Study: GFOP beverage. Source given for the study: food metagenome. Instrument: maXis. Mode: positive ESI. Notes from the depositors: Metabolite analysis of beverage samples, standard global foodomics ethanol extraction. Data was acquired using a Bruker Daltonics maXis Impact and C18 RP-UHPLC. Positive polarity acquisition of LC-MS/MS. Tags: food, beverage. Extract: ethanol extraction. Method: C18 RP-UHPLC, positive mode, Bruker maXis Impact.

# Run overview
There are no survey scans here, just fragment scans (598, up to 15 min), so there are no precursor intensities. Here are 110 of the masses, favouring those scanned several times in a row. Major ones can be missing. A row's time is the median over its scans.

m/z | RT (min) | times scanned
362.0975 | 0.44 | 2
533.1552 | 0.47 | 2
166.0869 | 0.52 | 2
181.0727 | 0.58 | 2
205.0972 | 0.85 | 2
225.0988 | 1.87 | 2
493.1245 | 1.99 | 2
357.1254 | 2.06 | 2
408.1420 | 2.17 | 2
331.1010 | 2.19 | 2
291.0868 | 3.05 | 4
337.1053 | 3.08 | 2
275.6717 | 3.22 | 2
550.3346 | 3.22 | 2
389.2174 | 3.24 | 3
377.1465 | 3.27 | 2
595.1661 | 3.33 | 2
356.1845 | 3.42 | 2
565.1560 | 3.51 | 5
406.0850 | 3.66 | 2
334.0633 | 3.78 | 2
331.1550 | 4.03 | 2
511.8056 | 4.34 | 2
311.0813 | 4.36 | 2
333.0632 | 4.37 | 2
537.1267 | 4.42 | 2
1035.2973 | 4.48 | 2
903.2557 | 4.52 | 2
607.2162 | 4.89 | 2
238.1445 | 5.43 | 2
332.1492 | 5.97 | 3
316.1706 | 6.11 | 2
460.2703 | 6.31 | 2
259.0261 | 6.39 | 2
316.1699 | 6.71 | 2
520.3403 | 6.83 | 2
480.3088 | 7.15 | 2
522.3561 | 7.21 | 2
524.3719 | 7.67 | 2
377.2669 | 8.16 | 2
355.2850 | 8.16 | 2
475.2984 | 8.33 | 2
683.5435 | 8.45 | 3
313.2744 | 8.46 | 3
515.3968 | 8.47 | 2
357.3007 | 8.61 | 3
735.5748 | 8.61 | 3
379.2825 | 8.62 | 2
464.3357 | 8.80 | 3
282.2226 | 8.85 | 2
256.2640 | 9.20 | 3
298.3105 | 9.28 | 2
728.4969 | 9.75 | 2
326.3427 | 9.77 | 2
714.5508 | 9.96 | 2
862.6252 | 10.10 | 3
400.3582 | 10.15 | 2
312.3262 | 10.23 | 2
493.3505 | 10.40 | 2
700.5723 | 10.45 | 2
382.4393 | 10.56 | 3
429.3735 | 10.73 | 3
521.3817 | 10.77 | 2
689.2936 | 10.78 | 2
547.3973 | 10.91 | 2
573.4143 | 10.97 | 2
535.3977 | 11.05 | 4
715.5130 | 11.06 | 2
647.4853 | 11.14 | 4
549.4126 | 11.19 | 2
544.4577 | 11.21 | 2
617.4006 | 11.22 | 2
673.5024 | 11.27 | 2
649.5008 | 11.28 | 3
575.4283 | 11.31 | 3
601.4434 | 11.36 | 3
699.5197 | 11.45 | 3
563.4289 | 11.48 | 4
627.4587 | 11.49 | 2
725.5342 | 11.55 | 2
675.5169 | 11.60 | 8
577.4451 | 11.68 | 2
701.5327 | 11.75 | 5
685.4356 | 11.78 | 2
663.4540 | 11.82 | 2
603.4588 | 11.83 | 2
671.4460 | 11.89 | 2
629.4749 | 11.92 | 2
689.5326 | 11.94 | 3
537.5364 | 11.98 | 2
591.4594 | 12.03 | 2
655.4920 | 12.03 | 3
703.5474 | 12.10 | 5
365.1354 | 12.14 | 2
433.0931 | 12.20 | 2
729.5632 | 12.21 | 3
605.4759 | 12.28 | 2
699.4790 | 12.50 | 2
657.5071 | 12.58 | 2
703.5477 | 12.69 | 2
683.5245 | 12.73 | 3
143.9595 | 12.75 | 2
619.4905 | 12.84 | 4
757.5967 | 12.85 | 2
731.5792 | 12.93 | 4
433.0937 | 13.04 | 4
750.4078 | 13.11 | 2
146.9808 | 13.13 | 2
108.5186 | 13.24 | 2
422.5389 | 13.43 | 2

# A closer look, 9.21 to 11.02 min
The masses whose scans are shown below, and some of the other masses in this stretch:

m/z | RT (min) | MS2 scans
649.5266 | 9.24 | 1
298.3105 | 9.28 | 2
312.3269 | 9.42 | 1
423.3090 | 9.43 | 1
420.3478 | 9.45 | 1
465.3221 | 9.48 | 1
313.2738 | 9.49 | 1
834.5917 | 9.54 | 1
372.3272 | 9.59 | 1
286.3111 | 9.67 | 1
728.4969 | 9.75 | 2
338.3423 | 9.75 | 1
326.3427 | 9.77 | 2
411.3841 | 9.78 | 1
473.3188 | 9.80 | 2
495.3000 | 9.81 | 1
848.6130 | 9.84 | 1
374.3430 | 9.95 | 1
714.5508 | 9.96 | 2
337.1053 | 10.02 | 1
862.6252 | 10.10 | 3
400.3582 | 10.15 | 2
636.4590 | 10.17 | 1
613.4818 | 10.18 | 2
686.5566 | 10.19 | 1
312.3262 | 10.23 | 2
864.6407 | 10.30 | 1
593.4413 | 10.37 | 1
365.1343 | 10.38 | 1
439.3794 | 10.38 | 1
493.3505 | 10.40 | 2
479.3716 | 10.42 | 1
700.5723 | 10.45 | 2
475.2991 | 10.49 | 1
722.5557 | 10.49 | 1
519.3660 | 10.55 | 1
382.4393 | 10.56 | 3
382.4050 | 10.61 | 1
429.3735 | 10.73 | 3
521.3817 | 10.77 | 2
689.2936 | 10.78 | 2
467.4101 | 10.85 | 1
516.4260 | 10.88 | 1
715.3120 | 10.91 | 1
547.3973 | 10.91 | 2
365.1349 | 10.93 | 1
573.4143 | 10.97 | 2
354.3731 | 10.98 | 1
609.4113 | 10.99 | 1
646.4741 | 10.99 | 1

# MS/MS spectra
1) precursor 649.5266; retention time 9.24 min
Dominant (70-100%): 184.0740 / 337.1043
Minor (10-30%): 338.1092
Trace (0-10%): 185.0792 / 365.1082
Lipid: SM 30:0;O2 (C35H73N2O6P, [M+H]+).
Fragment ions:
  184.0740 = C5H15NO4P+

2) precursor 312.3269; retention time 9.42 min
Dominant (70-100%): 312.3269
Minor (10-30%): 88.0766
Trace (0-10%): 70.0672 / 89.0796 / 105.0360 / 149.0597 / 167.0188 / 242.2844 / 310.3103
C20H42NO+; most likely C20H41NO as [M+H]+. No structure assigned. (p = 0.91).
Ranked candidates for C20H41NO [M+H]+:
  N-hexadecylbutanamide, CCCCCCCCCCCCCCCCNC(=O)CCC, p=6%
  4-hexadecylmorpholine, CCCCCCCCCCCCCCCCN1CCOCC1, p=4%
  N-hexadecyl-2-methylpropanamide, CCCCCCCCCCCCCCCCNC(=O)C(C)C, p=4%
  not listed, p=86%
Fragment ions:
  88.0766 = C4H10NO+
  242.2844 = C16H36N+ (C4H6O lost)
  312.3269 = C20H42NO+ (precursor)

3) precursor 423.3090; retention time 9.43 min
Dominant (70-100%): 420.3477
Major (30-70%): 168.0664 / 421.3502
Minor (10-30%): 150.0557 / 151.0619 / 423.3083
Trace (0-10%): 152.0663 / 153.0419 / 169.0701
Low-mass fragments fit 168.0664 C8H10NO3+, 151.0619 C6H7N4O+. No confident formula. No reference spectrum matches.

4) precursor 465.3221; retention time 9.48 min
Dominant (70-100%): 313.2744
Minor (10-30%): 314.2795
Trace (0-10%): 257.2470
Best ion formula, uncertain: C27H45O6+. (p = 0.56).
Fragment ions:
  313.2744 = C19H37O3+ (C8H8O3 lost)

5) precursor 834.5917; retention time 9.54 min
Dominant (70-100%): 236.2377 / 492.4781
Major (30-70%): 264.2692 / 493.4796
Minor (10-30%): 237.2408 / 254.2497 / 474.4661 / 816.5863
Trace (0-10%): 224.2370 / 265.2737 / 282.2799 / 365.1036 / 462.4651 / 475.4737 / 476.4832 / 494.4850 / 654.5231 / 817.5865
C44H84NO13+; most likely C44H83NO13 as [M+H]+. No structure assigned. (p = 0.95). Class: Sphingolipids.
Fragment ions:
  236.2377 = C16H30N+
  254.2497 = C16H32NO+
  264.2692 = C18H34N+
  282.2799 = C18H36NO+
  476.4832 = C32H62NO+
  492.4781 = C32H62NO2+
  816.5863 = C44H82NO12+ (H2O lost)

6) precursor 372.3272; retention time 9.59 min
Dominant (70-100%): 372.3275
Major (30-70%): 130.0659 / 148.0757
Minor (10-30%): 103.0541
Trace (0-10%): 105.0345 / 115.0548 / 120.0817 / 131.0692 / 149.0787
C25H42NO+; most likely C25H41NO as [M+H]+. No structure assigned. (p = 0.82).
Ranked candidates for C25H41NO [M+H]+:
  N-hexadecyl-3-phenylprop-2-enamide, CCCCCCCCCCCCCCCCNC(=O)C=Cc1ccccc1, p=21%
  CCCCCCCCCCCCCCCC[N+]([O-])=CC=Cc1ccccc1 (in silico), p=15%
  not listed, p=64%
Fragment ions:
  103.0541 = C8H7+
  115.0548 = C9H7+
  120.0817 = C8H10N+
  130.0659 = C9H8N+
  148.0757 = C9H10NO+
  372.3275 = C25H42NO+ (precursor)

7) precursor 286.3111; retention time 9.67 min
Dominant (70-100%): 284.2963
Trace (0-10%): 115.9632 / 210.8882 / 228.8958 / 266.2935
The ion is C18H40NO+.

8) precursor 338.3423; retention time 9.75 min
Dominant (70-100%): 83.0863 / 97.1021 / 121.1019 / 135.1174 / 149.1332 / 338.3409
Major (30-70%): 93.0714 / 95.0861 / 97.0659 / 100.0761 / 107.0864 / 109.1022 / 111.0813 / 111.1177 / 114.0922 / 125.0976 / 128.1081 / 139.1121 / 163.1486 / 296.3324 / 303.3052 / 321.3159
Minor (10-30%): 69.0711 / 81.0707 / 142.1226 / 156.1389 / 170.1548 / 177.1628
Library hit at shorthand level: FA 22:1 amide | C22H43NO | [M+H]+. Compound class: fatty acid amide.
Fragment ions:
  69.0711 = C5H9+
  81.0707 = C6H9+
  83.0863 = C6H11+
  95.0861 = C7H11+
  97.0659 = C6H9O+
  97.1021 = C7H13+
  100.0761 = C5H10NO+
  107.0864 = C8H11+
  109.1022 = C8H13+
  111.0813 = C7H11O+
  111.1177 = C8H15+
  114.0922 = C6H12NO+
  121.1019 = C9H13+
  125.0976 = C8H13O+
  128.1081 = C7H14NO+
  135.1174 = C10H15+
  139.1121 = C9H15O+ (C13H29N lost)
  142.1226 = C8H16NO+ (C14H28 lost)
  149.1332 = C11H17+
  156.1389 = C9H18NO+ (C13H26 lost)
  163.1486 = C12H19+
  170.1548 = C10H20NO+ (C12H24 lost)
  303.3052 = C22H39+ (H2O + NH3 lost)
  321.3159 = C22H41O+ (NH3 lost)
  338.3409 = C22H44NO+ (precursor)

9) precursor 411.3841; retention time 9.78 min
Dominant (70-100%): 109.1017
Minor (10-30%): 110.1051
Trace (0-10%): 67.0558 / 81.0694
The ion is C26H51O3+. (p = 0.91). Class: Fatty Acyls.
Fragment ions:
  109.1017 = C8H13+

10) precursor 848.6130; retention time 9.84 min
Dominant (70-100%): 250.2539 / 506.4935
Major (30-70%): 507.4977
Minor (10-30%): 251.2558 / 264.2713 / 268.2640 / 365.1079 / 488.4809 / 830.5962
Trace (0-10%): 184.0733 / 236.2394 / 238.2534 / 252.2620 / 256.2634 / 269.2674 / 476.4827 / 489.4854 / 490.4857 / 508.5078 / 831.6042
C45H86NO13+; most likely C45H85NO13 as [M+H]+. No structure assigned. (p = 0.99). Class: Sphingolipids.
Fragment ions:
  238.2534 = C16H32N+
  250.2539 = C17H32N+
  268.2640 = C17H34NO+
  365.1079 = C14H21O11+
  506.4935 = C33H64NO2+

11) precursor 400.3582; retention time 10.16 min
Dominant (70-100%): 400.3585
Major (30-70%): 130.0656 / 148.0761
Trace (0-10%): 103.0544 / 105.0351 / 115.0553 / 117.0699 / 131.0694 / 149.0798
Formula C27H45NO ([M+H]+), rings plus double bonds: 6. No structure assigned.
Fragment ions:
  103.0544 = C8H7+
  115.0553 = C9H7+
  130.0656 = C9H8N+
  148.0761 = C9H10NO+
  400.3585 = C27H46NO+ (precursor)

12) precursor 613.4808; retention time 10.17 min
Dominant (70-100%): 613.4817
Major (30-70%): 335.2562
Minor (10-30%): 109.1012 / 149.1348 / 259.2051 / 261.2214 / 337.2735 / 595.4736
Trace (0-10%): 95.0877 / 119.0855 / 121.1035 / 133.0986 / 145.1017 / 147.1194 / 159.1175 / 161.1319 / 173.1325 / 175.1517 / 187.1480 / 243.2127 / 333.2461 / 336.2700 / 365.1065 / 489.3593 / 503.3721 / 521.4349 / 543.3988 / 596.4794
The ion is C39H65O5+. A better scan would help confirm this.

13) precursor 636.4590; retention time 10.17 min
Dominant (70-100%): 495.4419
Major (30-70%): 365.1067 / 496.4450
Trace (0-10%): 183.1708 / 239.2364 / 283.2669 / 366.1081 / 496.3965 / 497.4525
[M+H]+ of PE 28:0, C33H66NO8P (rule-based lipid annotation).
Fragment ions:
  495.4419 = C31H59O4+ (C2H8NO4P lost)

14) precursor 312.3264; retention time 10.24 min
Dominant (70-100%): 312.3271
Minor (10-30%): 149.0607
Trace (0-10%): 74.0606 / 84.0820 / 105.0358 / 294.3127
Best ion formula, uncertain: C20H42NO+.

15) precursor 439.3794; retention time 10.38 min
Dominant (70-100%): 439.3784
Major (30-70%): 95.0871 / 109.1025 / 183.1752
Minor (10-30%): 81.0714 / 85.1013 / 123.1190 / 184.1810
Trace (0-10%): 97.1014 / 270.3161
Low-mass fragments fit 97.1014 C7H13+, 85.1013 C6H13+. No confident formula. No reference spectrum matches.

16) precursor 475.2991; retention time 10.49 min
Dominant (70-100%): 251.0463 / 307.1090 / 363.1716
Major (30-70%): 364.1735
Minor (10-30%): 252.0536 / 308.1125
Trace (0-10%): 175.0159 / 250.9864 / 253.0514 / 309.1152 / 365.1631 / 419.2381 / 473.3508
Best ion formula, uncertain: C28H44O4P+. This spectrum alone may not be enough to confirm it.

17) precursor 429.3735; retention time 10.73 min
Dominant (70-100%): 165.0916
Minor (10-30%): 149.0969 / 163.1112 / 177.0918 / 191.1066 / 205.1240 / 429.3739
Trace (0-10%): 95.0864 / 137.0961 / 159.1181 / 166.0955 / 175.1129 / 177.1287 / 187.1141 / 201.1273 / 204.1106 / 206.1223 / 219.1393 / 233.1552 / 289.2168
The ion is C29H49O2+. (p = 0.98). Class: Prenol lipids.
Ranked candidates for C29H48O2 [M+H]+:
  Cc1c(C)c2c(c(C)c1O)CCC(C)(C=CCC(C)CCCC(C)CCCC(C)C)O2, p=26%
  not listed, p=74%
Fragment ions:
  137.0961 = C9H13O+
  149.0969 = C10H13O+
  165.0916 = C10H13O2+
  175.1129 = C12H15O+
  177.0918 = C11H13O2+
  177.1287 = C12H17O+
  191.1066 = C12H15O2+
  201.1273 = C14H17O+
  205.1240 = C13H17O2+
  219.1393 = C14H19O2+
  233.1552 = C15H21O2+ (C14H28 lost)
  429.3739 = C29H49O2+ (precursor)

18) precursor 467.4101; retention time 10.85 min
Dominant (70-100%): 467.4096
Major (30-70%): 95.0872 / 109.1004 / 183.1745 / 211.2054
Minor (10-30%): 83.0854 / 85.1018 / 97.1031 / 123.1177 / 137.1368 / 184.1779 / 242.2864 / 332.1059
Low-mass fragments fit 123.1177 C9H15+, 85.1018 C6H13+, 83.0854 C6H11+. No confident formula. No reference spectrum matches.

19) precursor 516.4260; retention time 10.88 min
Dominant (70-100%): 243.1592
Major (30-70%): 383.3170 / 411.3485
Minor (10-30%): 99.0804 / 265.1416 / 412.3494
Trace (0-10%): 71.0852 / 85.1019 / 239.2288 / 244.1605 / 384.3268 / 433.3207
C29H58NO6+; most likely C29H54O6 as [M+NH4]+. No structure assigned. (p = 0.98). Class: Glycerolipids.
Fragment ions:
  71.0852 = C5H11+
  85.1019 = C6H13+
  99.0804 = C6H11O+
  243.1592 = C13H23O4+
  383.3170 = C23H43O4+ (C6H15NO2 lost)
  384.3268 = C26H42NO+
  411.3485 = C25H47O4+ (C4H11NO2 lost)

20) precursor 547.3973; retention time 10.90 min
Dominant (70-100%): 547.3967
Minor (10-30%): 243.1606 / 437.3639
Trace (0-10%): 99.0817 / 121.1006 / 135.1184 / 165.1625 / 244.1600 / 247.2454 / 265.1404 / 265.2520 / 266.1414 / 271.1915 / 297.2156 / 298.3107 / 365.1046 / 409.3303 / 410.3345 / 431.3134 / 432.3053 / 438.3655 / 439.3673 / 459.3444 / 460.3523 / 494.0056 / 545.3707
Best ion formula, uncertain: C31H56NaO6+.
Fragment ions:
  99.0817 = C6H11O+
  135.1184 = C10H15+
  243.1606 = C13H23O4+
  265.2520 = C16H34NaO+
  271.1915 = C15H27O4+
  409.3303 = C23H46NaO4+ (C8H10O2 lost)
  431.3134 = C25H44NaO4+ (C6H12O2 lost)
  459.3444 = C27H48NaO4+ (C4H8O2 lost)
  547.3967 = C31H56NaO6+ (precursor)

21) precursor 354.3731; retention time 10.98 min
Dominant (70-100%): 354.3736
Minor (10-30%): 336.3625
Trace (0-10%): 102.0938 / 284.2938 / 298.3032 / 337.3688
Best ion formula, uncertain: C23H48NO+.

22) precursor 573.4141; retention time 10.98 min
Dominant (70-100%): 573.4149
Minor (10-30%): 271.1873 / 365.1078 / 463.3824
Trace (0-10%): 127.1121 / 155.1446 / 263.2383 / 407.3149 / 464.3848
The ion is C33H58NaO6+. A better scan would help confirm this.

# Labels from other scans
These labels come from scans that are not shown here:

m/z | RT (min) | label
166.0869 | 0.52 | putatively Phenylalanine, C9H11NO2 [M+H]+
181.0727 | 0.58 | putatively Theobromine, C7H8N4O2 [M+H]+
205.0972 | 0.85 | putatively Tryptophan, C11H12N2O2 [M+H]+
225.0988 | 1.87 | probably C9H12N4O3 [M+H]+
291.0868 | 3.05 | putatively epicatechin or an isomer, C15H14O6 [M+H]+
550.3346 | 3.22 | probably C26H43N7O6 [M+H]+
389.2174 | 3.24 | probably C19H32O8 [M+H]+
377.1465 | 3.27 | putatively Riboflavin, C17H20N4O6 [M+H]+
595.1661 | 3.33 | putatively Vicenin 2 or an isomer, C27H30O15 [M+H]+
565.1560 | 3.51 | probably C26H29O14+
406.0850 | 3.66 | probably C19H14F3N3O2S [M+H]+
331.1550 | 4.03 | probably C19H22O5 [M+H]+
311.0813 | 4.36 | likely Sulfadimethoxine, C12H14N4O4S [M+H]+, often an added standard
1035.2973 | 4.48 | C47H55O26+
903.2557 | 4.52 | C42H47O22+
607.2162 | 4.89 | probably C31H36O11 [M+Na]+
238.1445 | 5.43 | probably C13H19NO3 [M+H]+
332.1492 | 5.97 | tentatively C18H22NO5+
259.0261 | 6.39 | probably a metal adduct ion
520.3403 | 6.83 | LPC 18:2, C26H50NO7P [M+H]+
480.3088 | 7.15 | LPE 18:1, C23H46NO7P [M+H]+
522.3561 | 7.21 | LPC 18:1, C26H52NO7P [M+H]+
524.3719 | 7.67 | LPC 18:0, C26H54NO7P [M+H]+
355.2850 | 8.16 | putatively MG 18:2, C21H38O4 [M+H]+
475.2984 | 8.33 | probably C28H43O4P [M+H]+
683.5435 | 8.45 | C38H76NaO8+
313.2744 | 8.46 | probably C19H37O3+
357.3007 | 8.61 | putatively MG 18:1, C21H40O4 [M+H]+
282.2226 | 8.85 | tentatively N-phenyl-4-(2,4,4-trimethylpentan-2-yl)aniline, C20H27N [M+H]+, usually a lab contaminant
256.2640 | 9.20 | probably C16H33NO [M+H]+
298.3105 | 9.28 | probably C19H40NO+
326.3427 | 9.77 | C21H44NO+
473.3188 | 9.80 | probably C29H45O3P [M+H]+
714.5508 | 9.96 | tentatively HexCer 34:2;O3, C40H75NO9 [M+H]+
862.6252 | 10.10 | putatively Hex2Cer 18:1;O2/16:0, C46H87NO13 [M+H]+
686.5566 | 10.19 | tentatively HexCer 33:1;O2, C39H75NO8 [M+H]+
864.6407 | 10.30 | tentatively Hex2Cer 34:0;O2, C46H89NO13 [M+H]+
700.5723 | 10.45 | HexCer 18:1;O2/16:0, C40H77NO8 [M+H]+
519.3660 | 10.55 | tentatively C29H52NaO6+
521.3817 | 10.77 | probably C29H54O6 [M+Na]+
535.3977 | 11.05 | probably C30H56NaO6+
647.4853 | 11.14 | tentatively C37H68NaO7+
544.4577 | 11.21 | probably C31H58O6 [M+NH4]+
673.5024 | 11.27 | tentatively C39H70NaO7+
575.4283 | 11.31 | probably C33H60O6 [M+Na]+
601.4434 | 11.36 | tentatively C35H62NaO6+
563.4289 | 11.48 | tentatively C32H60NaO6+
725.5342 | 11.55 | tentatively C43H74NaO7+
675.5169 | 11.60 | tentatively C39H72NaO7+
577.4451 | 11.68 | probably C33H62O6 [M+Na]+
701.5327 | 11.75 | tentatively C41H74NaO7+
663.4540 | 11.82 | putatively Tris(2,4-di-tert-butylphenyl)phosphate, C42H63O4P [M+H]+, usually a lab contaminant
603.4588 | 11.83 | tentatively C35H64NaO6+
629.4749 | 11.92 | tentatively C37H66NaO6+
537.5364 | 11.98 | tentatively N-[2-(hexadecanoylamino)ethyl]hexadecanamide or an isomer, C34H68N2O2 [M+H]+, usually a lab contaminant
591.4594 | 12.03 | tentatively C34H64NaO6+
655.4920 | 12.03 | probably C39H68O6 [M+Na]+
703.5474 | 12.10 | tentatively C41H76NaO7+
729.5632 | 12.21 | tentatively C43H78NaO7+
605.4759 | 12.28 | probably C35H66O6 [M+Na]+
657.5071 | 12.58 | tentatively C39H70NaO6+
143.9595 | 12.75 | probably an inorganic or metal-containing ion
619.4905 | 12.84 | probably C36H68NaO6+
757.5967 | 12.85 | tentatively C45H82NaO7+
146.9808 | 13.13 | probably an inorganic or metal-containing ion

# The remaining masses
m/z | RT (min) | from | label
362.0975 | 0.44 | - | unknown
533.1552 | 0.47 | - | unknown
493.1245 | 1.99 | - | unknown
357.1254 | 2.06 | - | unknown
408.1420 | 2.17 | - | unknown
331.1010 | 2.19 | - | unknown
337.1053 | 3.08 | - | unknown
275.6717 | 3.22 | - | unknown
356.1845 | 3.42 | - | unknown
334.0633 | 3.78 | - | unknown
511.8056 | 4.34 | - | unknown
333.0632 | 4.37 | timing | probably [M+Na]+ of the molecule that gives 311.0813 (likely Sulfadimethoxine), often an added standard
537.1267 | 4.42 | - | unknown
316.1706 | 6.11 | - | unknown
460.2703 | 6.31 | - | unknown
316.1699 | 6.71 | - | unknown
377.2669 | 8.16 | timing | probably [M+Na]+ of the molecule that gives 355.2850 (putatively MG 18:2)
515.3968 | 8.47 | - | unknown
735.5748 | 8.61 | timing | probably [2M+Na]+ of the molecule that gives 357.3007 (putatively MG 18:1)
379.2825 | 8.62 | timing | probably [M+Na]+ of the molecule that gives 357.3007 (putatively MG 18:1)
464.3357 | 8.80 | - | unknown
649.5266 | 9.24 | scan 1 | SM 30:0;O2, C35H73N2O6P [M+H]+
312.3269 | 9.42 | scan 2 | probably C20H41NO [M+H]+
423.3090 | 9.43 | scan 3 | unknown
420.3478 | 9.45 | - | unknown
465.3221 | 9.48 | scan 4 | tentatively C27H45O6+
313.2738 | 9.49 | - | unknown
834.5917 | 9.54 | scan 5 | probably C44H83NO13 [M+H]+
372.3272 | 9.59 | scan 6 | probably C25H41NO [M+H]+
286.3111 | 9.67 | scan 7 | probably C18H40NO+
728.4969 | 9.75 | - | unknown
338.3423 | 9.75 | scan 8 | putatively FA 22:1 amide, C22H43NO [M+H]+, usually a lab contaminant
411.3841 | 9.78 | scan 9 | C26H51O3+
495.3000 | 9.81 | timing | probably [M+Na]+ of the molecule that gives 473.3188 (C29H45O3P)
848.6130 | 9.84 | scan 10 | probably C45H85NO13 [M+H]+
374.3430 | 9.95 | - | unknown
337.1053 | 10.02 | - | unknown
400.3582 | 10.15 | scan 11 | probably C27H45NO [M+H]+
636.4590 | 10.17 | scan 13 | PE 28:0, C33H66NO8P [M+H]+
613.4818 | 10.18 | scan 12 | probably C39H65O5+
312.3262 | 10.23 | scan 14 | tentatively C20H42NO+
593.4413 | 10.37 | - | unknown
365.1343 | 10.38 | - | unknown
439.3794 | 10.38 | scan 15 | unknown
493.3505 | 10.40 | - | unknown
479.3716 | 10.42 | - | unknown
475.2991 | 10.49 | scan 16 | tentatively C28H44O4P+
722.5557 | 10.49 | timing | probably [M+Na]+ of the molecule that gives 700.5723 (HexCer 18:1;O2/16:0)
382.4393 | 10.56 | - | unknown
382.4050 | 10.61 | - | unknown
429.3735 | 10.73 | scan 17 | C29H49O2+
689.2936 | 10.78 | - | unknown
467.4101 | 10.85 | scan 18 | unknown
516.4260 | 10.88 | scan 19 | probably C29H54O6 [M+NH4]+
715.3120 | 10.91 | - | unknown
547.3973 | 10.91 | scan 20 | tentatively C31H56NaO6+
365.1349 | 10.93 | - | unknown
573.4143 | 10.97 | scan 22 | probably C33H58NaO6+
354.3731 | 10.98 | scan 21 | tentatively C23H48NO+
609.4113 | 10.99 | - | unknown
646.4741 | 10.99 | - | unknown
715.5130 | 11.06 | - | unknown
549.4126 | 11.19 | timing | probably [M+Na]+ of the molecule that gives 544.4577 (C31H58O6)
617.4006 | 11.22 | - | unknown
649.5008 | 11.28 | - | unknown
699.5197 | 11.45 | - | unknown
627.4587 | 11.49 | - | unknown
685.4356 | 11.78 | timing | probably [M+Na]+ of the molecule that gives 663.4540 (putatively Tris(2,4-di-tert-butylphenyl)phosphate), usually a lab contaminant
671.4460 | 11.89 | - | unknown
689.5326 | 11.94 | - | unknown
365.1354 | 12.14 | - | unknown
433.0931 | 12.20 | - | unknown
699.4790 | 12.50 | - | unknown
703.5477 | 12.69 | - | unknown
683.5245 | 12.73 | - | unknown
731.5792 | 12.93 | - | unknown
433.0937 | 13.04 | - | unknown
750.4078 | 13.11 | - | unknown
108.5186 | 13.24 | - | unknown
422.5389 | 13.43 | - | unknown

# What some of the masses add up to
- At 4.36 min, 2 masses probably come from one molecule, likely Sulfadimethoxine (C12H14N4O4S), often an added standard: 311.0813 [M+H]+ and 333.0632 [M+Na]+.
- At 8.16 min, 2 masses probably come from one molecule, putatively MG 18:2 (C21H38O4): 355.2850 [M+H]+ and 377.2669 [M+Na]+.
- At 8.61 min, 3 masses probably come from one molecule, putatively MG 18:1 (C21H40O4): 357.3007 [M+H]+, 379.2825 [M+Na]+ and 735.5748 [2M+Na]+.
- At 9.80 min, 2 masses probably come from one molecule, C29H45O3P: 473.3188 [M+H]+ and 495.3000 [M+Na]+.
- At 10.45 min, 2 masses probably come from one molecule, HexCer 18:1;O2/16:0 (C40H77NO8): 700.5723 [M+H]+ and 722.5557 [M+Na]+.
- At 11.21 min, 2 masses probably come from one molecule, C31H58O6: 544.4577 [M+NH4]+ and 549.4126 [M+Na]+.
- At 11.82 min, 2 masses probably come from one molecule, putatively Tris(2,4-di-tert-butylphenyl)phosphate (C42H63O4P), usually a lab contaminant: 663.4540 [M+H]+ and 685.4356 [M+Na]+.